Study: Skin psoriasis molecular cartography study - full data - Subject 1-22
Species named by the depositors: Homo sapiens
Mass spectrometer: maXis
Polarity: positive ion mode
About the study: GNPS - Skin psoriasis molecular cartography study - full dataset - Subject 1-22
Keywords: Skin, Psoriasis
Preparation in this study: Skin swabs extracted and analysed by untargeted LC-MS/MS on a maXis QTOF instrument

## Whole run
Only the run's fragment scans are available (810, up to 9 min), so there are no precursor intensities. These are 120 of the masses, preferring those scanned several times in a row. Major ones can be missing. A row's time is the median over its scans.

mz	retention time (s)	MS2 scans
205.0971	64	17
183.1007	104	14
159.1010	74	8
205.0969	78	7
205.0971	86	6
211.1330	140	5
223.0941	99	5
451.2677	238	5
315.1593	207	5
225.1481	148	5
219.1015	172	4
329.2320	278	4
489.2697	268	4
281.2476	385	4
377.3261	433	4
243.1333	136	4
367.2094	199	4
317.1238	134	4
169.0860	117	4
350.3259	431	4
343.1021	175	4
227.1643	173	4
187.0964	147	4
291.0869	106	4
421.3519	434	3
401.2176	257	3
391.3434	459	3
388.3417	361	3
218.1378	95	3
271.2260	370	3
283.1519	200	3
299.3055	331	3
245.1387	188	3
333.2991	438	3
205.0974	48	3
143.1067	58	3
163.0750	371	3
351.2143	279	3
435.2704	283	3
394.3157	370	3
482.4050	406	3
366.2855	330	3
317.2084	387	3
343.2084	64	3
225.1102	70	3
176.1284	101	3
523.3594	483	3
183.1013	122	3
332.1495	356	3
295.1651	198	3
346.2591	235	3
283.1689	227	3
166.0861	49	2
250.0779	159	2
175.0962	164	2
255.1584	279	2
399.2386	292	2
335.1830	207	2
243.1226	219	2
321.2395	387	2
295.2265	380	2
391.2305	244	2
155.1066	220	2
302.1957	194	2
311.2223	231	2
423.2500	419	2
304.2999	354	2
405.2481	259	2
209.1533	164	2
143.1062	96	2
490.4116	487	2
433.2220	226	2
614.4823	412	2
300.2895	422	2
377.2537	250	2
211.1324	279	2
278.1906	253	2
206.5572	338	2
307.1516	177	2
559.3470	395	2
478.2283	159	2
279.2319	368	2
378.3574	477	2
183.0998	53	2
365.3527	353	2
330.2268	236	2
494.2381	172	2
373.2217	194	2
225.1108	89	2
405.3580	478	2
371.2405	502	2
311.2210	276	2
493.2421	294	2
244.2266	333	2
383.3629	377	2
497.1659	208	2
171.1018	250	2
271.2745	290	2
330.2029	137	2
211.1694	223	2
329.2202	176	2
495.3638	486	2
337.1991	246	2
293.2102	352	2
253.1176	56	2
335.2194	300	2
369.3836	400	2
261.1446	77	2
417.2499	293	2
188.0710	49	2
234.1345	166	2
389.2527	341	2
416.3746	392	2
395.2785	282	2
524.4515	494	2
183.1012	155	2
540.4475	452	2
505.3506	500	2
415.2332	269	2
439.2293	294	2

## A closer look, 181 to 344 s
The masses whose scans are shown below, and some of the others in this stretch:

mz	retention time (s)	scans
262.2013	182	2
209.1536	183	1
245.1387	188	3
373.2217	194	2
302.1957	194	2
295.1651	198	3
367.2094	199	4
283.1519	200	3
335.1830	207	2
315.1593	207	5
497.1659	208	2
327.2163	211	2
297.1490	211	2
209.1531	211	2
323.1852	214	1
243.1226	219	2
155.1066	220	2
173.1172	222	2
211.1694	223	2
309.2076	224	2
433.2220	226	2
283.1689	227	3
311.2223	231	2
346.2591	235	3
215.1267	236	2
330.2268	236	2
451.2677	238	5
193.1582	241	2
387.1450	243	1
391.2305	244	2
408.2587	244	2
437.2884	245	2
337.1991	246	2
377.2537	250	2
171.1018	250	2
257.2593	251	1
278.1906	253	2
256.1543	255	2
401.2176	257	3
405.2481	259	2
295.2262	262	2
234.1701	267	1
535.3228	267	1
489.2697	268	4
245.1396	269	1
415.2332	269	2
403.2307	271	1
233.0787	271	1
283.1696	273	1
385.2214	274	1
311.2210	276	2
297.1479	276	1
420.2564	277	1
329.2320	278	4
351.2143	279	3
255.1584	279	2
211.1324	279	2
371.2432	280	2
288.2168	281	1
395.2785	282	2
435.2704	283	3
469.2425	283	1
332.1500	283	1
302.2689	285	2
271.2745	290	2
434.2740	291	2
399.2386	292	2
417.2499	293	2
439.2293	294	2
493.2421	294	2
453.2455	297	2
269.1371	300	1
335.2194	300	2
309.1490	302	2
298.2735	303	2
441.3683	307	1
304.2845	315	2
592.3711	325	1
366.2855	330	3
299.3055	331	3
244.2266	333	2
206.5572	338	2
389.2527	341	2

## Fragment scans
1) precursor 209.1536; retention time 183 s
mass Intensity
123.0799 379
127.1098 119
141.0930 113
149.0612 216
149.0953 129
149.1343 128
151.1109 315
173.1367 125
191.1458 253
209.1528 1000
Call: The ion is C13H21O2+.

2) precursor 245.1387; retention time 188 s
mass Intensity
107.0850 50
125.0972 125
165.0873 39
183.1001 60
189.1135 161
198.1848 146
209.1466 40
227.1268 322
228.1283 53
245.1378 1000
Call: Tentative composition C12H21O5+.

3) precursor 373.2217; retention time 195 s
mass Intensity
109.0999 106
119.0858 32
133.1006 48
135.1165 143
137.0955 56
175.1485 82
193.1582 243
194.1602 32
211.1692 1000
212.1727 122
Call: Tentatively CC1=C(CCC(C)OC2OC(CO)C(O)C(O)C2O)C(C)(C)CC(=O)C1 or a related isomer (C19H32O7, [M+H]+). Class: Fatty Acyls.
Peaks: 109.0999: C8H13+ | 133.1006: C10H13+ | 135.1165: C10H15+ | 137.0955: C9H13O+ | 175.1485: C13H19+ | 193.1582: C13H21O+ | 211.1692: C13H23O2+

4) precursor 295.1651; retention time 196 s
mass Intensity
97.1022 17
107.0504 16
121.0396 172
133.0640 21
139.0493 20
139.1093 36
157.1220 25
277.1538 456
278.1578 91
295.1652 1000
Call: C15H23N2O4+; most likely C15H22N2O4 as [M+H]+. No structure assigned. This scan alone may not settle the call.
Peaks: 121.0396: C6H5N2O+ | 133.0640: C9H9O+ | 139.0493: C6H7N2O2+ | 157.1220: C9H17O2+ | 277.1538: C15H21N2O3+ (H2O lost) | 295.1652: C15H23N2O4+ (precursor)

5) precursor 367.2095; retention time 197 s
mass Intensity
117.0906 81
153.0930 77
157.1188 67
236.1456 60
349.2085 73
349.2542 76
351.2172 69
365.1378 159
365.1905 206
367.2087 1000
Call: Tentative composition C18H32NaO6+. This scan alone may not settle the call.

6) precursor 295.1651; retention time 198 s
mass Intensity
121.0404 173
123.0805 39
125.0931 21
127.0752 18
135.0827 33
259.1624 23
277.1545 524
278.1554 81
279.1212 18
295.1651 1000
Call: C15H23N2O4+; most likely C15H22N2O4 as [M+H]+. No structure assigned.
Peaks: 121.0404: C6H5N2O+ | 123.0805: C8H11O+ | 277.1545: C15H21N2O3+ (H2O lost) | 295.1651: C15H23N2O4+ (precursor)

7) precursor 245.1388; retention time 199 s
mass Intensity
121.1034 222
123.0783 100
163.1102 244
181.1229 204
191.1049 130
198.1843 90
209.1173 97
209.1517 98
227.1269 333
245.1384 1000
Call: The ion is C12H21O5+. This scan alone may not settle the call.

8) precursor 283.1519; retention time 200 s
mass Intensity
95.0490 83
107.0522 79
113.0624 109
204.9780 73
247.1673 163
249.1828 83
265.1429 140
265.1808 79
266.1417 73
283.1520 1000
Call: Tentative composition C15H23O5+. This scan alone may not settle the call.

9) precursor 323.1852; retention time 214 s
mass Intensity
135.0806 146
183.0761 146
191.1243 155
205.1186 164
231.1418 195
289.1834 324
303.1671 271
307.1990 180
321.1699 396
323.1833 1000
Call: Unknown.

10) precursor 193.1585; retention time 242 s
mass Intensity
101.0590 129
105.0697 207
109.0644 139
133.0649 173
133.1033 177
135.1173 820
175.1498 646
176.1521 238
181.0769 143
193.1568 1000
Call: C13H21O+; most likely C13H20O as [M+H]+. No structure assigned.

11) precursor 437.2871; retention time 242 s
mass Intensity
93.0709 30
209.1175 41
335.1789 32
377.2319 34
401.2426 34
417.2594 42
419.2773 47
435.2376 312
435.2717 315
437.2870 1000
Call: Precursor loses H2O to 419.2773. Fragments with one fitting formula: 93.0709 C7H9+.

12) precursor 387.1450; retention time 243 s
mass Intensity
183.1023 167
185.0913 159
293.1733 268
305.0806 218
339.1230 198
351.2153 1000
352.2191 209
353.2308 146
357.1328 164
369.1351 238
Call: Tentative composition C21H23O7+. This scan alone may not settle the call. Some main peaks are unassigned, so the spectrum may be mixed.

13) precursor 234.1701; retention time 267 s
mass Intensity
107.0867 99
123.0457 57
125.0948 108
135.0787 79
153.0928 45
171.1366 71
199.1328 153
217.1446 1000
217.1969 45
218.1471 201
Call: [M+NH4]+ of C11H20O4; best candidate, uncertain: azelaic acid monoethyl ester, CCOC(=O)CCCCCCCC(=O)O. This scan alone may not settle the call.
Ranked candidates for C11H20O4 [M+NH4]+: azelaic acid monoethyl ester, CCOC(=O)CCCCCCCC(=O)O 62% | none of these 38%
Peaks: 125.0948: C8H13O+ | 171.1366: C10H19O2+ (CH5NO2 lost) | 199.1328: C11H19O3+ (H2O + NH3 lost) | 217.1446: C11H21O4+ (NH3 lost)

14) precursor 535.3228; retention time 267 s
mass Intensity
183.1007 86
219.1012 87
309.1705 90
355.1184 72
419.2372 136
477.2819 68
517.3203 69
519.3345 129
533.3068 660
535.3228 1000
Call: Tentative composition C28H48NaO8+.

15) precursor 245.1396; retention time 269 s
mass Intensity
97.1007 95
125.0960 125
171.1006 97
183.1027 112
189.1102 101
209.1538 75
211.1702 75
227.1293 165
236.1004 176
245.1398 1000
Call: Tentative composition C12H21O5+. This scan alone may not settle the call.

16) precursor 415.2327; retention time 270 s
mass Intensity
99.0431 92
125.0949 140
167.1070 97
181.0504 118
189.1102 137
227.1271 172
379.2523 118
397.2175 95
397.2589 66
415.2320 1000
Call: Unassigned.

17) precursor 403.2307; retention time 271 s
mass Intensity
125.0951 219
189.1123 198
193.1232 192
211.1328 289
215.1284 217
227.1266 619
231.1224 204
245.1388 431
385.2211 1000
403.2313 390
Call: Tentative composition C20H35O8+. This ion alone may not settle the call.
Peaks: 125.0951: C8H13O+ | 189.1123: C9H17O4+ | 193.1232: C12H17O2+ | 211.1328: C12H19O3+ | 215.1284: C11H19O4+ | 227.1266: C12H19O4+ | 231.1224: C11H19O5+ | 245.1388: C12H21O5+ | 385.2211: C20H33O7+ (H2O lost) | 403.2313: C20H35O8+ (precursor)

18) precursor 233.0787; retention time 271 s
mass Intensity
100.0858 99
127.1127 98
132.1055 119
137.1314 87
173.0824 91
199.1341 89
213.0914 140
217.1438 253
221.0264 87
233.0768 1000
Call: Fragments with one fitting formula: 100.0858 C4H10N3+.

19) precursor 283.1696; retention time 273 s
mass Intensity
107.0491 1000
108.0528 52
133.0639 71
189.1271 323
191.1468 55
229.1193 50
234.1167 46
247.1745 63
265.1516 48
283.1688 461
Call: C19H23O2+; most likely C19H22O2 as [M+H]+. No structure assigned.
Peaks: 107.0491: C7H7O+ | 133.0639: C9H9O+ | 189.1271: C13H17O+ (C6H6O lost) | 283.1688: C19H23O2+ (precursor)

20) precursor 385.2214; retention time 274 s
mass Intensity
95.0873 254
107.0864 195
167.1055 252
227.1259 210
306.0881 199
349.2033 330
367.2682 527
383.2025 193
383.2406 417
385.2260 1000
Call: Fragments with one fitting formula: 107.0864 C8H11+.

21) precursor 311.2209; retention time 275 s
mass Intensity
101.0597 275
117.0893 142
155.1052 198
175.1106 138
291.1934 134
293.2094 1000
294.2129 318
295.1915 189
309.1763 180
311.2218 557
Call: C18H31O4+; most likely C18H30O4 as [M+H]+. No structure assigned.

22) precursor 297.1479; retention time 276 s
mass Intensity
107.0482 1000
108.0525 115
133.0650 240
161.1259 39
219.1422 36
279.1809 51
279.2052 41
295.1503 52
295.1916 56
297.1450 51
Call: C19H21O3+; most likely C19H20O3 as [M+H]+. No structure assigned. This scan alone may not settle the call.
Ranked candidates for C19H20O3 [M+H]+: Platyphyllenone, O=C(C=CCCc1ccc(O)cc1)CCc1ccc(O)cc1 17% | none of these 83%
Peaks: 107.0482: C7H7O+ | 133.0650: C9H9O+ | 297.1450: C19H21O3+ (precursor)

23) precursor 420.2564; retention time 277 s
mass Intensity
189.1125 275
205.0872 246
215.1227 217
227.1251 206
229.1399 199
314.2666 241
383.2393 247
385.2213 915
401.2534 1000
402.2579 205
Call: Precursor loses H2O + NH3 to 385.2213.

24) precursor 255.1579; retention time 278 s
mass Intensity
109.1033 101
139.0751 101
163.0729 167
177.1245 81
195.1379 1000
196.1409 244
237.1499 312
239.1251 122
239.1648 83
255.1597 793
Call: The ion is C14H23O4+. This scan alone may not settle the call.
Peaks: 139.0751: C8H11O2+ | 195.1379: C12H19O2+ (C2H4O2 lost) | 237.1499: C14H21O3+ (H2O lost) | 255.1597: C14H23O4+ (precursor)

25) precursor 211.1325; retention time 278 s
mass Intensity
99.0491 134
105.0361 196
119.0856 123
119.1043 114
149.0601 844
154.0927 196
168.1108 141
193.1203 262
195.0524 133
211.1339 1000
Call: C12H19O3+; most likely C12H18O3 as [M+H]+. No structure assigned.

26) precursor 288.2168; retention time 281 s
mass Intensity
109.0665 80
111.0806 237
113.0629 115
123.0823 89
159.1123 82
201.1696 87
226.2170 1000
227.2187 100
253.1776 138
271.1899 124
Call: The ion is C15H30NO4+.
Peaks: 111.0806: C7H11O+ | 226.2170: C14H28NO+ (CH2O3 lost) | 271.1899: C15H27O4+ (NH3 lost)

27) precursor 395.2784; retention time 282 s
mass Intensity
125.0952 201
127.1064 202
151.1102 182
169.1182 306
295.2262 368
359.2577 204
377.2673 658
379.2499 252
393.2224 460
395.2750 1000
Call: Precursor loses H2O to 377.2673, 2 H2O to 359.2577.

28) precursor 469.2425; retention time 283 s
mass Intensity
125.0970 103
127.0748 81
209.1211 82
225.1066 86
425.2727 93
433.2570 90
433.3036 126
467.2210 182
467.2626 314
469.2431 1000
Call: Fragments with one fitting formula: 125.0970 C8H13O+.

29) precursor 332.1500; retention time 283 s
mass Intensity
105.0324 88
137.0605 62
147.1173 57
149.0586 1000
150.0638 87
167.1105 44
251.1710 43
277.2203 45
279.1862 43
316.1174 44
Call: Tentative composition C18H22NO5+.
Peaks: 105.0324: C7H5O+ | 137.0605: C8H9O2+ | 147.1173: C11H15+ | 149.0586: C9H9O2+ | 316.1174: C17H18NO5+ (CH4 lost)

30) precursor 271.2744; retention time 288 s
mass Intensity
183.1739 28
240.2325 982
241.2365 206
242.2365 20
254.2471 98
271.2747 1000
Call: C16H35N2O+; most likely C16H34N2O as [M+H]+. No structure assigned.
Peaks: 240.2325: C15H30NO+ (CH5N lost) | 254.2471: C16H32NO+ (NH3 lost) | 271.2747: C16H35N2O+ (precursor)

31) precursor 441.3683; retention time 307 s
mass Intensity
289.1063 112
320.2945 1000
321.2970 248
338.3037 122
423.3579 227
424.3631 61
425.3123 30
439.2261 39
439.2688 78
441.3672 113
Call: Likely CCCCCCC(O)CC=CCCCCCCCC(=O)NCCC[N+](C)(C)CC(=O)[O-] or a close isomer (C25H48N2O4, [M+H]+).
Peaks: 320.2945: C21H38NO+ | 338.3037: C21H40NO2+ | 423.3579: C25H47N2O3+ (H2O lost) | 441.3672: C25H49N2O4+ (precursor)

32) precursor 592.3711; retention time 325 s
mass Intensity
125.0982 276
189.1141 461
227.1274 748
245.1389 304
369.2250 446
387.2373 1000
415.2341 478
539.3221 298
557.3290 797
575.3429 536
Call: The ion is C29H54NO11+.
Peaks: 189.1141: C12H15NO+• | 227.1274: C12H19O4+ | 245.1389: C12H21O5+ | 369.2250: C20H33O6+ | 387.2373: C20H35O7+ | 415.2341: C21H35O8+ | 539.3221: C29H47O9+ (2 H2O + NH3 lost) | 557.3290: C29H49O10+ (H2O + NH3 lost) | 575.3429: C29H51O11+ (NH3 lost)

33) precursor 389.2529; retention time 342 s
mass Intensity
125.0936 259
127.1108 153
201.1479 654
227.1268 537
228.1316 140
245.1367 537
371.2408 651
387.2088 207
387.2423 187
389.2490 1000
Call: Ranked ion formulas (unconfirmed): C18H38NaO7+, score 0.25. Precursor loses H2O to 371.2408.

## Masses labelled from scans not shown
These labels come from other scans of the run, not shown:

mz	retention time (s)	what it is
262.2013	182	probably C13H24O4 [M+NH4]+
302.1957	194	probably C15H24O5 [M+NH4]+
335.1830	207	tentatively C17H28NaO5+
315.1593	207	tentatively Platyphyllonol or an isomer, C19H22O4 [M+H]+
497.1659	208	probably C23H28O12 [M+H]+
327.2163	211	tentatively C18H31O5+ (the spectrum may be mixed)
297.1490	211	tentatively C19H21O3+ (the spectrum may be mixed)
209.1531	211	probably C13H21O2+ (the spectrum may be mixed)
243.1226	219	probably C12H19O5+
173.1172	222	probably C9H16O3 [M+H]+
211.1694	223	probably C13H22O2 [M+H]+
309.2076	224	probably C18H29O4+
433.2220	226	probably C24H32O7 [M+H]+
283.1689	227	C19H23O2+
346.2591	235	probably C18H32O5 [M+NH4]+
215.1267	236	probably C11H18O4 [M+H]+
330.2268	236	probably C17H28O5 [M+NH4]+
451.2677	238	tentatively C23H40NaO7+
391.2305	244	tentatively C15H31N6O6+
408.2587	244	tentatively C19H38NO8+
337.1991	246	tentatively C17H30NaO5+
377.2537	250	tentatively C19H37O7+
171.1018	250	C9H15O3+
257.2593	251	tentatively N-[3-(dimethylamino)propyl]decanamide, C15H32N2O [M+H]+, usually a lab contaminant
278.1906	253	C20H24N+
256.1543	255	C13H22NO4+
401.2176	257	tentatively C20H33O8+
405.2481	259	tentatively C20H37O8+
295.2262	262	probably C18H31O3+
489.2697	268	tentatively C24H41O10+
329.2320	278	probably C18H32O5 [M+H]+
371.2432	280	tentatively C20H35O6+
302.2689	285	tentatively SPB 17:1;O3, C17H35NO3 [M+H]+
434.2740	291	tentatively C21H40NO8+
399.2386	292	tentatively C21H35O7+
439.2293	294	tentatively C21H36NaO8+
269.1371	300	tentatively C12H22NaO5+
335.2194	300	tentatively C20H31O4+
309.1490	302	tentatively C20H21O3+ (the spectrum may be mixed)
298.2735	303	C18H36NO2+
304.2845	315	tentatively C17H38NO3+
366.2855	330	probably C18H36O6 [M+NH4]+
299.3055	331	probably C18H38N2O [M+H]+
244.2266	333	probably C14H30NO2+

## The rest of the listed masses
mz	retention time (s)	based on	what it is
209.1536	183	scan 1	probably C13H21O2+
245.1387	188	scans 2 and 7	tentatively C12H21O5+
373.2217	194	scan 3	tentatively CC1=C(CCC(C)OC2OC(CO)C(O)C(O)C2O)C(C)(C)CC(=O)C1 or an isomer, C19H32O7 [M+H]+
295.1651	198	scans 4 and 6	probably C15H22N2O4 [M+H]+
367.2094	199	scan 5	tentatively C18H32NaO6+
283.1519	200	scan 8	tentatively C15H23O5+
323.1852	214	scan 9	unassigned
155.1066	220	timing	probably [M+H-H2O]+ of the molecule that gives 173.1172 (C9H16O3)
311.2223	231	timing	probably [M+H-H2O]+ of the molecule that gives 346.2591 (C18H32O5)
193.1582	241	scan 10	probably C13H20O [M+H]+
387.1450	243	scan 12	tentatively C21H23O7+ (the spectrum may be mixed)
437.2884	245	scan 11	unassigned
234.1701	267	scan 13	tentatively azelaic acid monoethyl ester, C11H20O4 [M+NH4]+
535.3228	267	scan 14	tentatively C28H48NaO8+
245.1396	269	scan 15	tentatively C12H21O5+
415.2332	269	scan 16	unassigned
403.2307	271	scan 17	tentatively C20H35O8+
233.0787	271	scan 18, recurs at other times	unassigned (perhaps background, or a peak's tail)
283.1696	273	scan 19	probably C19H22O2 [M+H]+
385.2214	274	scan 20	unassigned
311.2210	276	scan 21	probably C18H30O4 [M+H]+
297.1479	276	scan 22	probably C19H20O3 [M+H]+
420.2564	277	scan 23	unassigned
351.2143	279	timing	probably [M+Na]+ of the molecule that gives 329.2320 (C18H32O5)
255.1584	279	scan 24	probably C14H23O4+
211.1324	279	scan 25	probably C12H18O3 [M+H]+
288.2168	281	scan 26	C15H30NO4+
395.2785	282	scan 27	unassigned
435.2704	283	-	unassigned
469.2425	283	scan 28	unassigned
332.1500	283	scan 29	tentatively C18H22NO5+
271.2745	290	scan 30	probably C16H34N2O [M+H]+
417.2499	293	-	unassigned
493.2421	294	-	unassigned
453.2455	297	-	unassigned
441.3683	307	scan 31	likely CCCCCCC(O)CC=CCCCCCCCC(=O)NCCC[N+](C)(C)CC(=O)[O-] or an isomer, C25H48N2O4 [M+H]+
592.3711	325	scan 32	C29H54NO11+
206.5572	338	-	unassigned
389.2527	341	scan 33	unassigned

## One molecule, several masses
- At 222 s, 2 masses probably come from one molecule, C9H16O3: 173.1172 [M+H]+ and 155.1066 [M+H-H2O]+.
- At 235 s, 2 masses probably come from one molecule, C18H32O5: 346.2591 [M+NH4]+ and 311.2223 [M+H-H2O]+.
- At 278 s, 2 masses probably come from one molecule, C18H32O5: 329.2320 [M+H]+ and 351.2143 [M+Na]+.